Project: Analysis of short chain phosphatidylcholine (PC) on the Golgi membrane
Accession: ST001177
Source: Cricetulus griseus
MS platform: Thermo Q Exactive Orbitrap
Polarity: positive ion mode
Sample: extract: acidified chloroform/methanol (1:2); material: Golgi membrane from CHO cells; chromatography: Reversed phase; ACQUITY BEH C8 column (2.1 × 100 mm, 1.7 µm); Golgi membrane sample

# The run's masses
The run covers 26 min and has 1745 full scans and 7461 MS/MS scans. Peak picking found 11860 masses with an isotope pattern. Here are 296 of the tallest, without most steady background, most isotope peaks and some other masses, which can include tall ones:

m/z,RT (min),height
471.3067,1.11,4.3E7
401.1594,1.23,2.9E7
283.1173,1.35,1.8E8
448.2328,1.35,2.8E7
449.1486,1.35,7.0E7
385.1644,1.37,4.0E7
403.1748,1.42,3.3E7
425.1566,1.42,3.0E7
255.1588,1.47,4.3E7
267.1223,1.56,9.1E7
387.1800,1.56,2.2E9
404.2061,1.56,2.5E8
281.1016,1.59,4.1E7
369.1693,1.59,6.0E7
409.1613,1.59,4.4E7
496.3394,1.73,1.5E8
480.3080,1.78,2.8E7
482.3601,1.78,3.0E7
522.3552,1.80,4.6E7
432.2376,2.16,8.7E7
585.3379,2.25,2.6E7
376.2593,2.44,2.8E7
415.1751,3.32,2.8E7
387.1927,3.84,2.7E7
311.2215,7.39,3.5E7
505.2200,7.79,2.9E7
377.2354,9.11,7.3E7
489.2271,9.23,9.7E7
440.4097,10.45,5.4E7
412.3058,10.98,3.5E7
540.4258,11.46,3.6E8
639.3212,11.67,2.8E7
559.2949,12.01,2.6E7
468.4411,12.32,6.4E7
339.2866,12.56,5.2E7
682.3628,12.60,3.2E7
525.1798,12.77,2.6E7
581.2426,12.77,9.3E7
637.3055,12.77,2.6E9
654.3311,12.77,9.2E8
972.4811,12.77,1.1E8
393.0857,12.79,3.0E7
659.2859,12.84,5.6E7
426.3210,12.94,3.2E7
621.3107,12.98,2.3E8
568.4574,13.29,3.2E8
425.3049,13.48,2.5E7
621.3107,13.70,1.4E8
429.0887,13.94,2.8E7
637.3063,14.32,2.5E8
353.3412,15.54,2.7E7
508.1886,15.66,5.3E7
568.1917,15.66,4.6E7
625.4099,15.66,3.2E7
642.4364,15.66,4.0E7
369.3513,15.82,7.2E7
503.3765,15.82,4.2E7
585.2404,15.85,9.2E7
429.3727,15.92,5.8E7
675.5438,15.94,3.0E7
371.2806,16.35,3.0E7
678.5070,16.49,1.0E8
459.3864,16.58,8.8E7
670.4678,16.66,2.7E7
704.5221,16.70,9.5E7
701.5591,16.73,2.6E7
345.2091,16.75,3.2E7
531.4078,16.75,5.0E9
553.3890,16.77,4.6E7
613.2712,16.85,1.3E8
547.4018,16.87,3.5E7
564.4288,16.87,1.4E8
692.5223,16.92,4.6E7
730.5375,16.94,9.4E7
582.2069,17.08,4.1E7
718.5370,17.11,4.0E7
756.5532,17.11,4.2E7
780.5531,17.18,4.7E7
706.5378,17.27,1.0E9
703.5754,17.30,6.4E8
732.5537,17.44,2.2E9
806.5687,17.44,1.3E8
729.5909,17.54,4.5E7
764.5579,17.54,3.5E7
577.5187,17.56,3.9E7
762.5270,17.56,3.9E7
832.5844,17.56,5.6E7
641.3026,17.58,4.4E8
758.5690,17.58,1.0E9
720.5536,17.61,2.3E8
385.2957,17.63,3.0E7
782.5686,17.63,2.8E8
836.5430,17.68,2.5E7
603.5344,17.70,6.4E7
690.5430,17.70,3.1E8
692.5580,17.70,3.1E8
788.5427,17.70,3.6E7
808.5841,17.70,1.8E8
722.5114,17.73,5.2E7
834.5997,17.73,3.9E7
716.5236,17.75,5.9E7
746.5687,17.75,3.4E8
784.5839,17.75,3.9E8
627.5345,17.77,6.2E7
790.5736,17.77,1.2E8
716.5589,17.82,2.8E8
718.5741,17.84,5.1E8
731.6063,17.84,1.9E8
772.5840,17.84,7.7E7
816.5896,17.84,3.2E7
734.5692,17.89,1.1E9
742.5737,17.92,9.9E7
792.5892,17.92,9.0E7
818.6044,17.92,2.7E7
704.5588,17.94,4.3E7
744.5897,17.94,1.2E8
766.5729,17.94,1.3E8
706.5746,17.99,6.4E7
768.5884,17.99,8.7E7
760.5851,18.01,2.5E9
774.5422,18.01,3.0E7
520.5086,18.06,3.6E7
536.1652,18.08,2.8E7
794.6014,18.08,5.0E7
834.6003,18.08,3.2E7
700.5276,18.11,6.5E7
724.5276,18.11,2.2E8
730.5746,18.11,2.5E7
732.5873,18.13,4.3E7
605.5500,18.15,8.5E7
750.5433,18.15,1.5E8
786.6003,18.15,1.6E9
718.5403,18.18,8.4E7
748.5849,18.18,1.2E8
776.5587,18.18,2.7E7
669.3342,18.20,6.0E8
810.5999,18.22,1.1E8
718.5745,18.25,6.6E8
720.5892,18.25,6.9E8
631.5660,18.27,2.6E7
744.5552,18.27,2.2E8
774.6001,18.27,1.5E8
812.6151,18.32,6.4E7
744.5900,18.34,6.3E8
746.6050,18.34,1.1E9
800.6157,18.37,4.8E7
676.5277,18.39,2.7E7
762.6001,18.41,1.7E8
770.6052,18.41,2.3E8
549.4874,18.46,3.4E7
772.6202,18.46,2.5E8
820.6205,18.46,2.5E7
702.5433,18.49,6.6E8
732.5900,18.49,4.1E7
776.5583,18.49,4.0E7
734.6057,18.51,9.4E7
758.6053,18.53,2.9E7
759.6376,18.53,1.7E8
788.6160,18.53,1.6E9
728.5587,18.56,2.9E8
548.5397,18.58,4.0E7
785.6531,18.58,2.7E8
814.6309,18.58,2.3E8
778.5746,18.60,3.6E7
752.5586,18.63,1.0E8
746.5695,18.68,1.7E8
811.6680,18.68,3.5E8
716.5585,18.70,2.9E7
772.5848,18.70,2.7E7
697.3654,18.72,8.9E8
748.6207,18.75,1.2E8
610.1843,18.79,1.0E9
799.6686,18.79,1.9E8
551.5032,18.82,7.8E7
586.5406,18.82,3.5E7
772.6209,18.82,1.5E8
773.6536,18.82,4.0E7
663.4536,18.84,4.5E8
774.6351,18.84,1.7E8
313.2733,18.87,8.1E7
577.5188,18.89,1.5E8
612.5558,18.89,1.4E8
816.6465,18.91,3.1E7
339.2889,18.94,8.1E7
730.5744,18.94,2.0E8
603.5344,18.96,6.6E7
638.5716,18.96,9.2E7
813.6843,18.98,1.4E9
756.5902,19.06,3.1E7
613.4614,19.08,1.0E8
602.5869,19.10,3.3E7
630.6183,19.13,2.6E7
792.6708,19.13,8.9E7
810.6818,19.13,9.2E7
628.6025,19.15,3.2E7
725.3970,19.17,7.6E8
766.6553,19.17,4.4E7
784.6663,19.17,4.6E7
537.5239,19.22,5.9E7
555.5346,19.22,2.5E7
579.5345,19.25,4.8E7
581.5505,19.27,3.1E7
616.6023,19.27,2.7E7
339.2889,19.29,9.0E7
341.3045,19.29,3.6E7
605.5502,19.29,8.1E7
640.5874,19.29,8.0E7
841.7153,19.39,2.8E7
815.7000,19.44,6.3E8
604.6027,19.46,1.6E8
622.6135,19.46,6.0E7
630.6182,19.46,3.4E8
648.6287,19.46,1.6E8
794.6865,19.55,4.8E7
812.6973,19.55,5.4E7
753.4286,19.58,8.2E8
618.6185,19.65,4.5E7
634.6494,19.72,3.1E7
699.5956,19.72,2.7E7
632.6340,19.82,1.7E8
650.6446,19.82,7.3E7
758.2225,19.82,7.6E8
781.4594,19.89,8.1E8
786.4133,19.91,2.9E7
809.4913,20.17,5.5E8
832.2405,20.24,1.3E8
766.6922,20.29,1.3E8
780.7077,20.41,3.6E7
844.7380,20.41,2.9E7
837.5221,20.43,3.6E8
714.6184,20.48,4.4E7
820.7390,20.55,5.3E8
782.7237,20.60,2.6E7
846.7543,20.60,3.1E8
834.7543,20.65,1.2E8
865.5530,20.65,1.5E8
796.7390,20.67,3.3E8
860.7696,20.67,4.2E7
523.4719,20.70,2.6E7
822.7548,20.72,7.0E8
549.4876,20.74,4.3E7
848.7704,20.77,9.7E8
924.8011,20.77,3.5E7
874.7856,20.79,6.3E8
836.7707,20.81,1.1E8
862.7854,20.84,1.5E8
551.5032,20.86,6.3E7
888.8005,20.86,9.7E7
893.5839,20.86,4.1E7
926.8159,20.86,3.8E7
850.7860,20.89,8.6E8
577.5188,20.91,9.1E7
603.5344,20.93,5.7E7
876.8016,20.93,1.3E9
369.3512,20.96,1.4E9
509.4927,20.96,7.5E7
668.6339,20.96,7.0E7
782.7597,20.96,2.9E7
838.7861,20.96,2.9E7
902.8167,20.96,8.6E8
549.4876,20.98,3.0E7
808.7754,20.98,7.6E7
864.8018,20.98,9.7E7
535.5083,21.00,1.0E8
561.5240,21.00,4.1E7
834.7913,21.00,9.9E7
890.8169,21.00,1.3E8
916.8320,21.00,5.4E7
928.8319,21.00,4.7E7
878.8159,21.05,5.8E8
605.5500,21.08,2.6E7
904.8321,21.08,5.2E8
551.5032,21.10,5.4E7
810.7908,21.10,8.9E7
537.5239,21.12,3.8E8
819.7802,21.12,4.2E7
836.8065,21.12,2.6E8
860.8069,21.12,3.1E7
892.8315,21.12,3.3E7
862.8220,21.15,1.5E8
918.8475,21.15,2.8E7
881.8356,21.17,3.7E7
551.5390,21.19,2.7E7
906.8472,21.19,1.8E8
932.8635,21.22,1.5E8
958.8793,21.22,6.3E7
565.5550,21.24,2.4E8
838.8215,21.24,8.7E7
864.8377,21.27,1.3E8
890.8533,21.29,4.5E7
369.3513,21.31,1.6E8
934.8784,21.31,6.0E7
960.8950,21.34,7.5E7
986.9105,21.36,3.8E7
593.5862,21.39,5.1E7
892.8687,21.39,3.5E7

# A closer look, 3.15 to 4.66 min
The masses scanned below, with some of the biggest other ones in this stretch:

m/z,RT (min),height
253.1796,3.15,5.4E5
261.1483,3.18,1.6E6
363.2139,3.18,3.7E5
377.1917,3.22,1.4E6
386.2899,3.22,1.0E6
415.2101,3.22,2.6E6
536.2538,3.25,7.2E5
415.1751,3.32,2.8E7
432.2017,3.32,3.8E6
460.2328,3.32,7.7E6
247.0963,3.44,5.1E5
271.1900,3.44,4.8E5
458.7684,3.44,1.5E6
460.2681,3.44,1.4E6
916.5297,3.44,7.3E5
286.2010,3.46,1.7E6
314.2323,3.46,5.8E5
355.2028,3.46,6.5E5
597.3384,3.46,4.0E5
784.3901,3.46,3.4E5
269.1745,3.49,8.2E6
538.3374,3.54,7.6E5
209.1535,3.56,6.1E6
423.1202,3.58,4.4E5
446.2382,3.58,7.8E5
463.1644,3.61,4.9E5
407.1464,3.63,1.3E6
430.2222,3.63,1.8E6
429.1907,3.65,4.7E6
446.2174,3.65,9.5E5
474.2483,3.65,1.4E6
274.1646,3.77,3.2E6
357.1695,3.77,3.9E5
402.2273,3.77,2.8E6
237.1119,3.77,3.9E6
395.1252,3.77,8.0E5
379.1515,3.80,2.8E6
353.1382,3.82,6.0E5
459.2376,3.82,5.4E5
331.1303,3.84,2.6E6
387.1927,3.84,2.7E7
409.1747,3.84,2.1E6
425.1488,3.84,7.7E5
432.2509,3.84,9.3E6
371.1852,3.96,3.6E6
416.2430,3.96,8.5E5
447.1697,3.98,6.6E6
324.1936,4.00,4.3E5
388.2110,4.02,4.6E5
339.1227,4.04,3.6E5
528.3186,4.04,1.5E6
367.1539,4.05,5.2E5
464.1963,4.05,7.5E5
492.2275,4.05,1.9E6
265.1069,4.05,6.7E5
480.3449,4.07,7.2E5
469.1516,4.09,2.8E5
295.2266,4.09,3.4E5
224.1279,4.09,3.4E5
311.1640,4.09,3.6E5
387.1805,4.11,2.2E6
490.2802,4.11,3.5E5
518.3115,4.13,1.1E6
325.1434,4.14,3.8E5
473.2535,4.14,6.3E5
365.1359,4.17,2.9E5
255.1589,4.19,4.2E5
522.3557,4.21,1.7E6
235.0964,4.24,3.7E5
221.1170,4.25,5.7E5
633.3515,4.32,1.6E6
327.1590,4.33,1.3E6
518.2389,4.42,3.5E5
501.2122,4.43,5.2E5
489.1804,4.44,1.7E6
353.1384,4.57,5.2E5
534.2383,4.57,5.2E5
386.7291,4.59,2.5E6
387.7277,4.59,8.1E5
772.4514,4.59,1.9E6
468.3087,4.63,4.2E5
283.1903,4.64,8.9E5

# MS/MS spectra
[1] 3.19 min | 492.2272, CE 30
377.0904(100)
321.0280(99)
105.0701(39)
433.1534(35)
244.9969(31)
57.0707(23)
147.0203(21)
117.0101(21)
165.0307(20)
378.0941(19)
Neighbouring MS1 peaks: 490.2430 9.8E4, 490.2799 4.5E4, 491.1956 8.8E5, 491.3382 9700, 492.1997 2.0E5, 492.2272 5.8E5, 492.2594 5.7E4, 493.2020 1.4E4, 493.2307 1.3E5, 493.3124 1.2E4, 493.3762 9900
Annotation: By mass alone: 105.0701 C8H9+.

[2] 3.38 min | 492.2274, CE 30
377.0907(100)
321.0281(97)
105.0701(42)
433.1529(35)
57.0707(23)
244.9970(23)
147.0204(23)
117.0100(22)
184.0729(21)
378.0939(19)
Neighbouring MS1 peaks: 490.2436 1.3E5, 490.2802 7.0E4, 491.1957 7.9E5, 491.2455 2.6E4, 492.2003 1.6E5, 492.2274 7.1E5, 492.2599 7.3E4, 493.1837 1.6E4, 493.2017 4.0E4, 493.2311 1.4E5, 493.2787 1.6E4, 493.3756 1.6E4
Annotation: By mass alone: 105.0701 C8H9+.

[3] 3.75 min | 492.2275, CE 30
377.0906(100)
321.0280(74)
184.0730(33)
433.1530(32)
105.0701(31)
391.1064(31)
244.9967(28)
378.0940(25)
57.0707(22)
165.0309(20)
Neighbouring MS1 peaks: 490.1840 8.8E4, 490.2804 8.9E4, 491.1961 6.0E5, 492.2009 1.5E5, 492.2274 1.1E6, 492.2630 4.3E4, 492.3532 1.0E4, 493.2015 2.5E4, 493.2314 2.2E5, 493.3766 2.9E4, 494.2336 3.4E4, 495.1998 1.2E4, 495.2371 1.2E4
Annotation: By mass alone: 105.0701 C8H9+.

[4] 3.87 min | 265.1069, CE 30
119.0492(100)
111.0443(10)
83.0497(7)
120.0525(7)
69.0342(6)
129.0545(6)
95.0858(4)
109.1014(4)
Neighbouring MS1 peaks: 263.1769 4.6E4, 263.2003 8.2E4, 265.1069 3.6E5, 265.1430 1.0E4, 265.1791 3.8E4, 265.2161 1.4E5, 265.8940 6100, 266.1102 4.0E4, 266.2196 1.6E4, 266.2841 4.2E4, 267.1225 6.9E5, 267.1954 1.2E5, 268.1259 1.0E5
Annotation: The ion is C14H17O5+. Estimated probability 1.00.
Peaks: 129.0545: C6H9O3+ | 119.0492: C8H7O+ | 111.0443: C6H7O2+ | 109.1014: C8H13+ | 95.0858: C7H11+ | 83.0497: C5H7O+ | 69.0342: C4H5O+

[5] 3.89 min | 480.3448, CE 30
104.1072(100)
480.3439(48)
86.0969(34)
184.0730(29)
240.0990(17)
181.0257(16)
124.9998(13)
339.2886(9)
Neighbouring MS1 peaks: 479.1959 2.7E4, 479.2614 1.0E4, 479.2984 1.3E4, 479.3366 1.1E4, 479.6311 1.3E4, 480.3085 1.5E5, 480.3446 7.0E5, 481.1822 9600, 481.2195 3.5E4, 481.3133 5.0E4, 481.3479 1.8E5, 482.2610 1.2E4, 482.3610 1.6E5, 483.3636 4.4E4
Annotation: Ion C24H51NO6P+, likely [M+H]+ of C24H50NO6P; structure open. Estimated probability 0.96.
Peaks: 480.3439: C24H51NO6P+ precursor | 184.0730: C5H15NO4P+ | 181.0257: C5H10O5P+ | 124.9998: C2H6O4P+ | 104.1072: C5H14NO+ | 86.0969: C5H12N+

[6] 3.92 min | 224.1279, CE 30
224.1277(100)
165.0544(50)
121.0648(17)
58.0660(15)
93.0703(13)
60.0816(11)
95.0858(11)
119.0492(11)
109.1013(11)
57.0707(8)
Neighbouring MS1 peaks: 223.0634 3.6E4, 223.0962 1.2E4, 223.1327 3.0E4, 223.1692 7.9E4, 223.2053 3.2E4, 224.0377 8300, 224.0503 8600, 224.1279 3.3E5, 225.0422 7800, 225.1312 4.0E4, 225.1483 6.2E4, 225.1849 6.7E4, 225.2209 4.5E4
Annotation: The ion is C12H18NO3+. Estimated probability 0.90.
Peaks: 224.1277: C12H18NO3+ precursor | 165.0544: C9H9O3+ | 121.0648: C8H9O+ | 119.0492: C8H7O+ | 109.1013: C8H13+ | 95.0858: C7H11+ | 93.0703: C7H9+ | 60.0816: C3H10N+ | 58.0660: C3H8N+ | 57.0707: C4H9+

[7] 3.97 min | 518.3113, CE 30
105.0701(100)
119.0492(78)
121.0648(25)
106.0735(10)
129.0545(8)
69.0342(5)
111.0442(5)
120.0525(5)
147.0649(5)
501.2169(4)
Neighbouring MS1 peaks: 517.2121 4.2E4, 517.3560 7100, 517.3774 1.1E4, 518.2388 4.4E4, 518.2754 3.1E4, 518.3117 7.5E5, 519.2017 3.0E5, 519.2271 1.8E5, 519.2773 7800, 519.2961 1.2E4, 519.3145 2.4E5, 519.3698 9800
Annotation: Candidate ion formulas, none certain: C29H44NO7+, score 0.80. Assuming C29H44NO7+: fragment formulas: 147.0649 C6H11O4+, 129.0545 C6H9O3+, 121.0648 C8H9O+, 119.0492 C8H7O+, 111.0442 C6H7O2+, 105.0701 C8H9+, 69.0342 C4H5O+.

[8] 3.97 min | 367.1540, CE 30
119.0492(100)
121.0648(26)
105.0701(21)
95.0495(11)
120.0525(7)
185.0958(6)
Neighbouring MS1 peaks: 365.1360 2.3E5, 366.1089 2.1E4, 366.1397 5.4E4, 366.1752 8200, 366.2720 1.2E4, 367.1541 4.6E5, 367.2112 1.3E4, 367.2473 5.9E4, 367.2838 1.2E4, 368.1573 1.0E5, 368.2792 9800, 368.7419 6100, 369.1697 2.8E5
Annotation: Tentative composition C22H23O5+. Estimated probability 0.63.
Peaks: 185.0958: C13H13O+ | 121.0648: C8H9O+ | 119.0492: C8H7O+ | 105.0701: C8H9+ | 95.0495: C6H7O+

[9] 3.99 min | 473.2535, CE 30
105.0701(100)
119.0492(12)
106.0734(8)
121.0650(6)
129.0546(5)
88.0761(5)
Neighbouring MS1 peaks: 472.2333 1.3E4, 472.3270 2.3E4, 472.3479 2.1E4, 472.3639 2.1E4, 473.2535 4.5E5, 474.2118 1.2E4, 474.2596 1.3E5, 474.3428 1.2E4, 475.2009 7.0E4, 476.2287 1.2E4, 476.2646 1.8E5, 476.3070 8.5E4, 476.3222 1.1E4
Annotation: Tentative composition C27H37O7+. Estimated probability 0.51.
Peaks: 129.0546: C6H9O3+ | 121.0650: C8H9O+ | 119.0492: C8H7O+ | 105.0701: C8H9+

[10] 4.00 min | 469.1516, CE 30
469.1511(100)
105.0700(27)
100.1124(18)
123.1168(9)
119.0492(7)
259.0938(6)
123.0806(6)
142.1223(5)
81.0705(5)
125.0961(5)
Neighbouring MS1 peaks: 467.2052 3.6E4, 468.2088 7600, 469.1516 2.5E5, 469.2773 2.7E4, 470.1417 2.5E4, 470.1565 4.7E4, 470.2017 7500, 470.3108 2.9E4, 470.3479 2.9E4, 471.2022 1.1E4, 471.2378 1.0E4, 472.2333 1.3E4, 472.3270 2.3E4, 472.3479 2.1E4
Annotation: By mass alone: 125.0961 C8H13O+, 123.0806 C8H11O+, 105.0700 C8H9+, 100.1124 C6H14N+, 81.0705 C6H9+. Candidate ion formulas, none certain: C21H26N4NaO5S+, score 0.09.

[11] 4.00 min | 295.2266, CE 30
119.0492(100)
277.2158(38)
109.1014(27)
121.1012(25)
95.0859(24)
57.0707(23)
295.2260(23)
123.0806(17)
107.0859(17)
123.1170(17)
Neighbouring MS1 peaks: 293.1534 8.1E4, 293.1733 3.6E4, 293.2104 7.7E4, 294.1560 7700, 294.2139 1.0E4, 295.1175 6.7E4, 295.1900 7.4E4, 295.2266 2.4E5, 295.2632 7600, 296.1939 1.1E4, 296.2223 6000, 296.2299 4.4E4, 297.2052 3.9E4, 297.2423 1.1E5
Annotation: The ion is C18H31O3+. Estimated probability 1.00.
Peaks: 295.2260: C18H31O3+ precursor | 277.2158: C18H29O2+ | 123.0806: C8H11O+ | 121.1012: C9H13+ | 119.0492: C8H7O+ | 109.1014: C8H13+ | 107.0859: C8H11+ | 95.0859: C7H11+ | 57.0707: C4H9+

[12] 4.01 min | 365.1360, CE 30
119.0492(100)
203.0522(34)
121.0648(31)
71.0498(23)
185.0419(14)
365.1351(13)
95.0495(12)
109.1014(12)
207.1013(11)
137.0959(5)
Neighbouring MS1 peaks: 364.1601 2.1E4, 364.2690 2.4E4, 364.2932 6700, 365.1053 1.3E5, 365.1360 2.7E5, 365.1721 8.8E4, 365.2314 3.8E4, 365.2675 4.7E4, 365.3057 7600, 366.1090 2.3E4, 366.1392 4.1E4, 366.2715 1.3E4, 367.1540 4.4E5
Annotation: By mass alone: 121.0648 C8H9O+, 109.1014 C8H13+, 95.0495 C6H7O+, 71.0498 C4H7O+. The spectrum may be mixed.

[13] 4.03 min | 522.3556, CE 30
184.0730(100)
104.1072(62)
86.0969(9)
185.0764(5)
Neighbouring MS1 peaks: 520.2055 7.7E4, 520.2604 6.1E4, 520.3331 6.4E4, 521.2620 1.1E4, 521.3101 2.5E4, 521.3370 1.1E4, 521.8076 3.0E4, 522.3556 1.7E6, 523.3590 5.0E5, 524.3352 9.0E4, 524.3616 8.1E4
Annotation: Level 3: LPC 18:1 | C26H52NO7P | [M+H]+.
Peaks: 184.0730: C5H15NO4P+ | 104.1072: C5H14NO+ | 86.0969: C5H12N+

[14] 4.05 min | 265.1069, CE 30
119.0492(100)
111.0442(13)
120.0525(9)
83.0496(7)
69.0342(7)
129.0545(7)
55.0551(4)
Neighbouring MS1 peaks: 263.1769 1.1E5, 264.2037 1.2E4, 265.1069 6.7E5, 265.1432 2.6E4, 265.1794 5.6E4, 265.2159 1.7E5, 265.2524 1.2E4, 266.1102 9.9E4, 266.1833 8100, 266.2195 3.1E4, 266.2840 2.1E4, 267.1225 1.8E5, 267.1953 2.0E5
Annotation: The ion is C14H17O5+. Estimated probability 1.00.
Peaks: 129.0545: C6H9O3+ | 119.0492: C8H7O+ | 111.0442: C6H7O2+ | 83.0496: C5H7O+ | 69.0342: C4H5O+ | 55.0551: C4H7+

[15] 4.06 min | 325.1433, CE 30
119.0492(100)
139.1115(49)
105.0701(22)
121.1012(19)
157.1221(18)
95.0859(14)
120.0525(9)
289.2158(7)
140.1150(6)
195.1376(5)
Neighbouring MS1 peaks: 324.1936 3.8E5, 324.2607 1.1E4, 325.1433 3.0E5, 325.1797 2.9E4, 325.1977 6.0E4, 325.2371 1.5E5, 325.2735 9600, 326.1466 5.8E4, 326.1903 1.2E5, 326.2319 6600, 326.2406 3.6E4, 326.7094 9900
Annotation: Ion C20H21O4+, likely [M+H]+ of C20H20O4; structure open. Estimated probability 0.93.
Chance of each structure for C20H20O4 [M+H]+: [(E)-4-(4-methylbenzoyl)oxybut-2-enyl] 4-methylbenzoate, Cc1ccc(C(=O)OCC=CCOC(=O)c2ccc(C)cc2)cc1 (26%) | not listed (74%)
Peaks: 139.1115: C9H15O+ | 121.1012: C9H13+ | 119.0492: C8H7O+ | 105.0701: C8H9+ | 95.0859: C7H11+

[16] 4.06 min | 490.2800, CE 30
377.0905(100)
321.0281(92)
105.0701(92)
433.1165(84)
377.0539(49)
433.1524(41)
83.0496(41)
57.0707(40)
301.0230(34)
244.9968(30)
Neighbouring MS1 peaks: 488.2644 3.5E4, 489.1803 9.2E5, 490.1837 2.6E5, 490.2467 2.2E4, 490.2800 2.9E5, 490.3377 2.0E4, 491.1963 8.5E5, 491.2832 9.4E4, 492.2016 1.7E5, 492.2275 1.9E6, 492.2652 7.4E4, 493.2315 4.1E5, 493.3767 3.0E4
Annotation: By mass alone: 105.0701 C8H9+, 83.0496 C5H7O+. The spectrum may be mixed.

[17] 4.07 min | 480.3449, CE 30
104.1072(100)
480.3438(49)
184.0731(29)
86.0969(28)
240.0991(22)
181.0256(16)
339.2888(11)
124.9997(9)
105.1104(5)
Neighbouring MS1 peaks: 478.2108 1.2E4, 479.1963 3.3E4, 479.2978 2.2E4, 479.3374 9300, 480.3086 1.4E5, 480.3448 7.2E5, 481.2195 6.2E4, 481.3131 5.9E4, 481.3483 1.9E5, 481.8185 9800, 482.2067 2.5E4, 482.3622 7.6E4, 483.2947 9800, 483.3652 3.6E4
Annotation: Ion C24H51NO6P+, likely [M+H]+ of C24H50NO6P; structure open. Estimated probability 0.96. Class: Glycerophospholipids.
Peaks: 480.3438: C24H51NO6P+ precursor | 339.2888: C21H39O3+ | 240.0991: C8H19NO5P+ | 184.0731: C5H15NO4P+ | 181.0256: C5H10O5P+ | 124.9997: C2H6O4P+ | 104.1072: C5H14NO+ | 86.0969: C5H12N+

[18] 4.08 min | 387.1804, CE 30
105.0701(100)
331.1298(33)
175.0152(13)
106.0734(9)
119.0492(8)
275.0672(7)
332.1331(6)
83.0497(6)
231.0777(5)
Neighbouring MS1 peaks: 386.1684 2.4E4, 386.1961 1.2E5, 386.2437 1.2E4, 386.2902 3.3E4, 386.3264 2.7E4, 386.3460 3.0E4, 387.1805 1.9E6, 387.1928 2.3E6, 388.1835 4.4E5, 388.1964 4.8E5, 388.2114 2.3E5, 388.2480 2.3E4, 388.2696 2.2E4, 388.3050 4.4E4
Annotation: Tentatively Cc1ccc(C2OC3COC(c4ccc(C)cc4)OC3C(C(O)CO)O2)cc1 or a related isomer (C22H26O6, [M+H]+). Estimated probability 0.50. The spectrum may be mixed.
Chance of each structure for C22H26O6 [M+H]+: Cc1ccc(C2OC3COC(c4ccc(C)cc4)OC3C(C(O)CO)O2)cc1 (31%) | Cc1ccc(C2OCC(C(O)C(O)C3COC(c4ccc(C)cc4)O3)O2)cc1 (5%) | not listed (64%)
Peaks: 119.0492: C8H7O+ | 105.0701: C8H9+ | 83.0497: C5H7O+

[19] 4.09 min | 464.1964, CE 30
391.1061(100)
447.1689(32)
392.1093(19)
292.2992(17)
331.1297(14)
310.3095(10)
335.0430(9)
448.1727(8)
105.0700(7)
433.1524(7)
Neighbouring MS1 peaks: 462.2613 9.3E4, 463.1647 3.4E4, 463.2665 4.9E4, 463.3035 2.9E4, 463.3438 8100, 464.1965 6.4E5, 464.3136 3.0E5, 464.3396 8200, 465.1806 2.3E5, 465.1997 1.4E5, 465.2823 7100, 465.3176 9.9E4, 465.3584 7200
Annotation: By mass alone: 105.0700 C8H9+. Candidate ion formulas, none certain: C20H34NO9S+, score 0.13.

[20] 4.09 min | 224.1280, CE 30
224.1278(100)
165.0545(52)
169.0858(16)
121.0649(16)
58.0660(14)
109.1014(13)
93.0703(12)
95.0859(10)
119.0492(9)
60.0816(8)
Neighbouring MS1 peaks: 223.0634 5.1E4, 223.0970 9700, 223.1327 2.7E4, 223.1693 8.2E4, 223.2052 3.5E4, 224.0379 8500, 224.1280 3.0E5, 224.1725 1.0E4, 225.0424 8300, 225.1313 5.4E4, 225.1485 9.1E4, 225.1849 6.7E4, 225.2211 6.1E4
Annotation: Tentative composition C12H18NO3+. Estimated probability 0.85.
Peaks: 224.1278: C12H18NO3+ precursor | 169.0858: C9H13O3+ | 165.0545: C9H9O3+ | 121.0649: C8H9O+ | 119.0492: C8H7O+ | 109.1014: C8H13+ | 95.0859: C7H11+ | 93.0703: C7H9+ | 60.0816: C3H10N+ | 58.0660: C3H8N+

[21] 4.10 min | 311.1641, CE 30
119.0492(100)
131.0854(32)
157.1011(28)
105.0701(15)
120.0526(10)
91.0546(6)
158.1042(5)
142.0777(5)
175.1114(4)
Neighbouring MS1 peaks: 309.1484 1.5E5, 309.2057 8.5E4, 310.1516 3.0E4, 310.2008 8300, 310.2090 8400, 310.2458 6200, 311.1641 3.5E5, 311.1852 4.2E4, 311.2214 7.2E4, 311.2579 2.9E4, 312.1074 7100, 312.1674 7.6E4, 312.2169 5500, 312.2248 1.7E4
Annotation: Tentative composition C20H23O3+. The call may need more than this one scan. Estimated probability 0.67.
Peaks: 175.1114: C12H15O+ | 157.1011: C12H13+ | 131.0854: C10H11+ | 119.0492: C8H7O+ | 105.0701: C8H9+ | 91.0546: C7H7+

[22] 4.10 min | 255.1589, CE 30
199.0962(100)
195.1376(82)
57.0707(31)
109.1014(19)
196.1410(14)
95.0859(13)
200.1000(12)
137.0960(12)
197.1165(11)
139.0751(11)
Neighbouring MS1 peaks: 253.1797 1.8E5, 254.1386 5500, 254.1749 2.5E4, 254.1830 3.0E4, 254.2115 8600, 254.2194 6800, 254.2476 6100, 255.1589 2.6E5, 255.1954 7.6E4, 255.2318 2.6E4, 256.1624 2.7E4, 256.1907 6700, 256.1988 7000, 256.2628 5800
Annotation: Ion C14H23O4+, likely [M+H]+ of C14H22O4; structure open. Estimated probability 0.83.
Peaks: 199.0962: C10H15O4+ | 195.1376: C12H19O2+ | 139.0751: C8H11O2+ | 137.0960: C9H13O+ | 109.1014: C8H13+ | 95.0859: C7H11+ | 57.0707: C4H9+

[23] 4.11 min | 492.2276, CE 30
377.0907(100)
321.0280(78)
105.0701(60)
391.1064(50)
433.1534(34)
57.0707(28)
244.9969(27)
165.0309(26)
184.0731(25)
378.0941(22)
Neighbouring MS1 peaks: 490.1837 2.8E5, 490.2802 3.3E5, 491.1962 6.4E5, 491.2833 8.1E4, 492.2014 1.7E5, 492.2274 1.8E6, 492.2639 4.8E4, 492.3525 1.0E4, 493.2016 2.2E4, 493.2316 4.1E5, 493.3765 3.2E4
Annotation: By mass alone: 105.0701 C8H9+.

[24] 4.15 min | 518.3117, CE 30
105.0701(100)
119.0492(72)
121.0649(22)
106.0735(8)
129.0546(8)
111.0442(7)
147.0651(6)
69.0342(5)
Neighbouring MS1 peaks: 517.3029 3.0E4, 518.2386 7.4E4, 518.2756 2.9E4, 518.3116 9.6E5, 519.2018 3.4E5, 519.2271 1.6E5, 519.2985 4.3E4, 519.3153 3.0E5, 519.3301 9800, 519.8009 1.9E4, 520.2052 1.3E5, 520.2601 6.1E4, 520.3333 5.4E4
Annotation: Tentative composition C29H44NO7+. The call may need more than this one scan. Estimated probability 0.57.
Peaks: 147.0651: C6H11O4+ | 129.0546: C6H9O3+ | 121.0649: C8H9O+ | 119.0492: C8H7O+ | 111.0442: C6H7O2+ | 105.0701: C8H9+ | 69.0342: C4H5O+

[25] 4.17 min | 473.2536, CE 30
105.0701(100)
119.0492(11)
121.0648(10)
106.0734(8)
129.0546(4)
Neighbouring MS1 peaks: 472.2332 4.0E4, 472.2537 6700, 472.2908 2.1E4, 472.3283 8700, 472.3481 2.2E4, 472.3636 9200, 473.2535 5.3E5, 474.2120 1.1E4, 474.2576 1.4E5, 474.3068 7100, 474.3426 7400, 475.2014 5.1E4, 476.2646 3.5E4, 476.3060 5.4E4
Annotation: Tentative composition C27H37O7+. Estimated probability 0.51.
Peaks: 129.0546: C6H9O3+ | 121.0648: C8H9O+ | 119.0492: C8H7O+ | 105.0701: C8H9+

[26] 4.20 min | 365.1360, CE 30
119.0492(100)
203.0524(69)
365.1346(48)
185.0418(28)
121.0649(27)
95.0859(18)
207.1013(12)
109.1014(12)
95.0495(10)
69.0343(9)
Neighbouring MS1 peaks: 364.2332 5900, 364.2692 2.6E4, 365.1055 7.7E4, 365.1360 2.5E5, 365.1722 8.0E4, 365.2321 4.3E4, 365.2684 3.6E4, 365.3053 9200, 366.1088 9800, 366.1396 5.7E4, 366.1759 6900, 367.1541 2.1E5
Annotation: By mass alone: 121.0649 C8H9O+, 109.1014 C8H13+, 95.0859 C7H11+, 95.0495 C6H7O+. The spectrum may be mixed.

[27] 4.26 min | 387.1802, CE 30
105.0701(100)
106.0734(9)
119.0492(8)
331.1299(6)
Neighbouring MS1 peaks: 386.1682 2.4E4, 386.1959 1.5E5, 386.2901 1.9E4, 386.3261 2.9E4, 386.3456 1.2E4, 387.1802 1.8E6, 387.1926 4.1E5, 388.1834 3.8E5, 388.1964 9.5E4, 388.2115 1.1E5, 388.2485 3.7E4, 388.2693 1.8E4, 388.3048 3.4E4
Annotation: Tentatively Cc1ccc(C2OC3COC(c4ccc(C)cc4)OC3C(C(O)CO)O2)cc1 or a related isomer (C22H26O6, [M+H]+). Estimated probability 0.51.
Chance of each structure for C22H26O6 [M+H]+: Cc1ccc(C2OC3COC(c4ccc(C)cc4)OC3C(C(O)CO)O2)cc1 (31%) | Cc1ccc(C2OCC(C3OC(c4ccc(C)cc4)OC3C(O)CO)O2)cc1 (5%) | Cc1ccc(C2OCC(C(O)C(O)C3COC(c4ccc(C)cc4)O3)O2)cc1 (4%) | not listed (60%)
Peaks: 119.0492: C8H7O+ | 105.0701: C8H9+

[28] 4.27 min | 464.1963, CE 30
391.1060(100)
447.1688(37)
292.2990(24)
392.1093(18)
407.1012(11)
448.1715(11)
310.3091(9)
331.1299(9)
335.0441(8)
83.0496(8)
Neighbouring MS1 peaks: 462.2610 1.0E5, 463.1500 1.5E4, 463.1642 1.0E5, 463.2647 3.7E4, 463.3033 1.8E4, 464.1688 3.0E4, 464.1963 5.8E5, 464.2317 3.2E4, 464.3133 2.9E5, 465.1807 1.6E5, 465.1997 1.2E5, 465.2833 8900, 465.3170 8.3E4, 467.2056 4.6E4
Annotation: By mass alone: 83.0496 C5H7O+. Candidate ion formulas, none certain: C20H34NO9S+, score 0.14.

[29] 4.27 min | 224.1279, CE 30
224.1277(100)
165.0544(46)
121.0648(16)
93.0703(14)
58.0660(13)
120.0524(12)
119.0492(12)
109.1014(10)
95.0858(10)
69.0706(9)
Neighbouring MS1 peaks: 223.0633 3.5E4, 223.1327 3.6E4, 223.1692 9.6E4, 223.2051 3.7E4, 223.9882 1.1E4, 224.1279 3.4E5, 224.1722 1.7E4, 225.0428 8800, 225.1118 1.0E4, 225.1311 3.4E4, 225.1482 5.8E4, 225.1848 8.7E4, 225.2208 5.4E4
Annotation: Tentative composition C12H18NO3+. Estimated probability 0.84.
Peaks: 224.1277: C12H18NO3+ precursor | 165.0544: C9H9O3+ | 121.0648: C8H9O+ | 119.0492: C8H7O+ | 109.1014: C8H13+ | 95.0858: C7H11+ | 93.0703: C7H9+ | 69.0706: C5H9+ | 58.0660: C3H8N+

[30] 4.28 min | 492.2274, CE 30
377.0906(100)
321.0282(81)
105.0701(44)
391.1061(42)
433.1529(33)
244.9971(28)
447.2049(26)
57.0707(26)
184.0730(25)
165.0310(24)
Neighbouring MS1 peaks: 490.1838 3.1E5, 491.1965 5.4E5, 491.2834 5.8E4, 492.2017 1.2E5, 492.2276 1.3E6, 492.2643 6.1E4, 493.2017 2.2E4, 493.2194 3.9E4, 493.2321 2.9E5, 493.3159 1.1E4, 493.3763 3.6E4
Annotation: By mass alone: 105.0701 C8H9+.

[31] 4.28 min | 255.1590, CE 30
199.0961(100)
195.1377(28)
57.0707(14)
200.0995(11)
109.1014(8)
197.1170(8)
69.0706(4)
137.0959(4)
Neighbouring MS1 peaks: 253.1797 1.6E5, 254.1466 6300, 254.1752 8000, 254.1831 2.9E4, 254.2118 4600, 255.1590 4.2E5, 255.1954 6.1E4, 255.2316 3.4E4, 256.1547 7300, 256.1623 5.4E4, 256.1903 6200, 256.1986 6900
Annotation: Ion C14H23O4+, likely [M+H]+ of C14H22O4; structure open. Estimated probability 0.82.
Peaks: 199.0961: C10H15O4+ | 197.1170: C11H17O3+ | 195.1377: C12H19O2+ | 137.0959: C9H13O+ | 109.1014: C8H13+ | 69.0706: C5H9+ | 57.0707: C4H9+

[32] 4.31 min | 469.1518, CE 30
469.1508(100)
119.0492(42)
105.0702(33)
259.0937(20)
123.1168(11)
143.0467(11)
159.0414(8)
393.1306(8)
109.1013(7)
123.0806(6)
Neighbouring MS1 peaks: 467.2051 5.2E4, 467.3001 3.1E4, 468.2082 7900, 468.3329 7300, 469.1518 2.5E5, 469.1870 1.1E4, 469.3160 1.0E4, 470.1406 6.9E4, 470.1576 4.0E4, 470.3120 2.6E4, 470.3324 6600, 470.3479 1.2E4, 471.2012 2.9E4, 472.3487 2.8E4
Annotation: By mass alone: 123.0806 C8H11O+, 109.1013 C8H13+, 105.0702 C8H9+.

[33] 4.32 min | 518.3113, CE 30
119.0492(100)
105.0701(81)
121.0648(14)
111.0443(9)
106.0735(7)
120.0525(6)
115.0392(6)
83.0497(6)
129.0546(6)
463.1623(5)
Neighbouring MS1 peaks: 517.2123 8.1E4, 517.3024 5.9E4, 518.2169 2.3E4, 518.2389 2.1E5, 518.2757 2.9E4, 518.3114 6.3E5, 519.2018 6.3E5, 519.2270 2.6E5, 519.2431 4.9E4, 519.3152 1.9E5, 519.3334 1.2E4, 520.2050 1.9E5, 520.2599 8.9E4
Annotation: Candidate ion formulas, none certain: C29H44NO7+, score 0.79. Assuming C29H44NO7+: assigned ions: 129.0546 C6H9O3+, 121.0648 C8H9O+, 119.0492 C8H7O+, 115.0392 C5H7O3+, 111.0443 C6H7O2+, 105.0701 C8H9+, 83.0497 C5H7O+.

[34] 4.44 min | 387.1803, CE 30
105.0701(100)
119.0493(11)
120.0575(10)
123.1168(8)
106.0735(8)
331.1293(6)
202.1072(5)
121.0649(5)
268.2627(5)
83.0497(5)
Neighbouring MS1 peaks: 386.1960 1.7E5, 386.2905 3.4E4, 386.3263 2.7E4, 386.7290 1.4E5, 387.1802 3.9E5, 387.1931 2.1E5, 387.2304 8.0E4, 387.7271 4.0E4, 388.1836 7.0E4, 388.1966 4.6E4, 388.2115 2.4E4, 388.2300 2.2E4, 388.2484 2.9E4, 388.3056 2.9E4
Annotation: Ion C22H27O6+, likely [M+H]+ of C22H26O6; structure open. Estimated probability 0.80. The spectrum may be mixed.
Chance of each structure for C22H26O6 [M+H]+: Cc1ccc(C2OC3COC(c4ccc(C)cc4)OC3C(C(O)CO)O2)cc1 (50%) | Cc1ccc(C2OCC(C(O)C(O)C3COC(c4ccc(C)cc4)O3)O2)cc1 (4%) | not listed (46%)
Peaks: 121.0649: C8H9O+ | 120.0575: C8H8O+• | 119.0493: C8H7O+ | 105.0701: C8H9+ | 83.0497: C5H7O+

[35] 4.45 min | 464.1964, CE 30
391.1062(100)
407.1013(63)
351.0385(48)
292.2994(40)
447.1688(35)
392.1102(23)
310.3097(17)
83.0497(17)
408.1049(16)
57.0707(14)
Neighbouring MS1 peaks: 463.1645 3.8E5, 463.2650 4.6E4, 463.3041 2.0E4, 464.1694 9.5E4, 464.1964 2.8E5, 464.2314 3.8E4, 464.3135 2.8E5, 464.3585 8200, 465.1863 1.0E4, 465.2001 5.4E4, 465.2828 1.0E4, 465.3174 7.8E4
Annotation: By mass alone: 83.0497 C5H7O+. The spectrum may be mixed.

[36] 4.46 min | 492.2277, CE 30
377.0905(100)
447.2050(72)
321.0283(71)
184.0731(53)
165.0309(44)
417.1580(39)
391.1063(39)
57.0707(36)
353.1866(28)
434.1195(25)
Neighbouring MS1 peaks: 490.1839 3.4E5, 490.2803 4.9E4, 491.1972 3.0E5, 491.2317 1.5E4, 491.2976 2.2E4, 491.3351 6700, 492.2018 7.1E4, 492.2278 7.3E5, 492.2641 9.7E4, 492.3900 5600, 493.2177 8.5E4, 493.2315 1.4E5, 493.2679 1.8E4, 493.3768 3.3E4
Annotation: No annotation.

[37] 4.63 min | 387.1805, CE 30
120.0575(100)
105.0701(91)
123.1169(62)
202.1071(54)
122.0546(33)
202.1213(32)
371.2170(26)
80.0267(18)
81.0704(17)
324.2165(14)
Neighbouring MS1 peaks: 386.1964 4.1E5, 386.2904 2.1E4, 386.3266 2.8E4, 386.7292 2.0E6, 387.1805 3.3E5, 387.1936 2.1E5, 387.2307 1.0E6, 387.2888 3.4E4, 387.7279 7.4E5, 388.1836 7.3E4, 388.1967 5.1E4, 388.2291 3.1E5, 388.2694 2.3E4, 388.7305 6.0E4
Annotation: Tentative composition C22H27O6+. Estimated probability 0.61. The spectrum may be mixed.
Chance of each structure for C22H26O6 [M+H]+: Cc1ccc(C2OC3COC(c4ccc(C)cc4)OC3C(C(O)CO)O2)cc1 (29%) | Cc1cccc(C2OC3COC(c4cccc(C)c4)OC3C(C(O)CO)O2)c1 (3%) | Cc1ccc(C2OC3COC(c4ccccc4C)OC3C(C(O)CO)O2)cc1 (3%) | not listed (65%)
Peaks: 120.0575: C8H8O+• | 105.0701: C8H9+ | 81.0704: C6H9+ | 80.0267: C5H4O+•

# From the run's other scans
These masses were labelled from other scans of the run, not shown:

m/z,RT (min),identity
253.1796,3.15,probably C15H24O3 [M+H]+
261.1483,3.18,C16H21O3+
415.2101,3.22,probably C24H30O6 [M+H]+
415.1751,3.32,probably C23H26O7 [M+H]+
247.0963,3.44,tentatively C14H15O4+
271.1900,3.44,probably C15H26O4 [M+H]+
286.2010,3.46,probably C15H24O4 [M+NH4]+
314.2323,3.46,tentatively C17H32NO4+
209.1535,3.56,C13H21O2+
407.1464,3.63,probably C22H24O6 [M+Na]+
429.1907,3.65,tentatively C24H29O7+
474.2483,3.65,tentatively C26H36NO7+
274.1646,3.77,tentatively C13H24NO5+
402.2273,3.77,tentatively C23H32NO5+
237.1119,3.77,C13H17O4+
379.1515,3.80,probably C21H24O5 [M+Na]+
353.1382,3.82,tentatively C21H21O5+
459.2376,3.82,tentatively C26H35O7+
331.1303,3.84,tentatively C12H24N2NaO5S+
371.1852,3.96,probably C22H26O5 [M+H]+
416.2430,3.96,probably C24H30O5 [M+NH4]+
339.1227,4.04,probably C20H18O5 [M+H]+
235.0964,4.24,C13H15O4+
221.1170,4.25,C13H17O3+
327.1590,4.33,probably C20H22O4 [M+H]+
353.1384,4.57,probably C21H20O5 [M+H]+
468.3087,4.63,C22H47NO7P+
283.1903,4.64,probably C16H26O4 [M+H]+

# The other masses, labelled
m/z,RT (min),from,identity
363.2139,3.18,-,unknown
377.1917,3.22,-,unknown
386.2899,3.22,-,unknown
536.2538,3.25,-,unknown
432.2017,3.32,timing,probably [M+NH4]+ of the molecule that gives 415.1751 (C23H26O7)
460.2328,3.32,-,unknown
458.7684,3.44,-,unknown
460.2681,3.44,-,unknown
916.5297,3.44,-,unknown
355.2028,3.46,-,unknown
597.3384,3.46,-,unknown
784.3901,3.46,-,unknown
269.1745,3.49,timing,probably [M+H]+ of the molecule that gives 286.2010 (C15H24O4)
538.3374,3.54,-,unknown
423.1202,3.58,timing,probably [M+K]+ of the molecule that gives 407.1464 (C22H24O6)
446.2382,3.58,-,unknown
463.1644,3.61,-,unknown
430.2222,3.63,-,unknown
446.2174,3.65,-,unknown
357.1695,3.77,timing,probably [M+H]+ of the molecule that gives 379.1515 (C21H24O5)
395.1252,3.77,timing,probably [M+K]+ of the molecule that gives 379.1515 (C21H24O5)
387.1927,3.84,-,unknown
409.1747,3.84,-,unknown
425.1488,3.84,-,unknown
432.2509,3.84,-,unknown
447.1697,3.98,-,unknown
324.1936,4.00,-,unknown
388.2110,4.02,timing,probably [M+NH4]+ of the molecule that gives 371.1852 (C22H26O5)
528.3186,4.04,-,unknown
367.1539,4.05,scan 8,tentatively C22H23O5+
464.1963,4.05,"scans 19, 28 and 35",unknown
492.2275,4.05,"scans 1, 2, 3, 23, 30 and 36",unknown
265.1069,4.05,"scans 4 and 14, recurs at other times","C14H17O5+ (perhaps background, or a peak's tail)"
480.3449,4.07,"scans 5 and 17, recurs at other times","probably C24H50NO6P [M+H]+ (perhaps background, or a peak's tail)"
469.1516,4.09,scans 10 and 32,unknown
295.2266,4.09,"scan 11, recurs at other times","C18H31O3+ (perhaps background, or a peak's tail)"
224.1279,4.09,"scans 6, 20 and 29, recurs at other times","C12H18NO3+ (perhaps background, or a peak's tail)"
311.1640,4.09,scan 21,tentatively C20H23O3+
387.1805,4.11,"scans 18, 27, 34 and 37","tentatively Cc1ccc(C2OC3COC(c4ccc(C)cc4)OC3C(C(O)CO)O2)cc1 or an isomer, C22H26O6 [M+H]+ (the spectrum may be mixed)"
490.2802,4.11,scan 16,unknown
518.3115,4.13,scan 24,tentatively C29H44NO7+
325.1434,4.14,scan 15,probably C20H20O4 [M+H]+
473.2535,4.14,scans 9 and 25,tentatively C27H37O7+
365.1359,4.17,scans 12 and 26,unknown
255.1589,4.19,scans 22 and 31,probably C14H22O4 [M+H]+
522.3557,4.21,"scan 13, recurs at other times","LPC 18:1, C26H52NO7P [M+H]+ (perhaps background, or a peak's tail)"
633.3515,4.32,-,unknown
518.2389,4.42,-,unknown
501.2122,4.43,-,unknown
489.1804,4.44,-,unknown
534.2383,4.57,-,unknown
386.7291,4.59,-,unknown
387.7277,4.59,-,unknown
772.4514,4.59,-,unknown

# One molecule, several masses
- At 3.32 min, 2 masses probably come from one molecule, C23H26O7: 415.1751 [M+H]+ and 432.2017 [M+NH4]+.
- At 3.46 min, 2 masses probably come from one molecule, C15H24O4: 286.2010 [M+NH4]+ and 269.1745 [M+H]+.
- At 3.63 min, 2 masses probably come from one molecule, C22H24O6: 407.1464 [M+Na]+ and 423.1202 [M+K]+.
- At 3.80 min, 3 masses probably come from one molecule, C21H24O5: 379.1515 [M+Na]+, 357.1695 [M+H]+ and 395.1252 [M+K]+.
- At 3.96 min, 2 masses probably come from one molecule, C22H26O5: 371.1852 [M+H]+ and 388.2110 [M+NH4]+.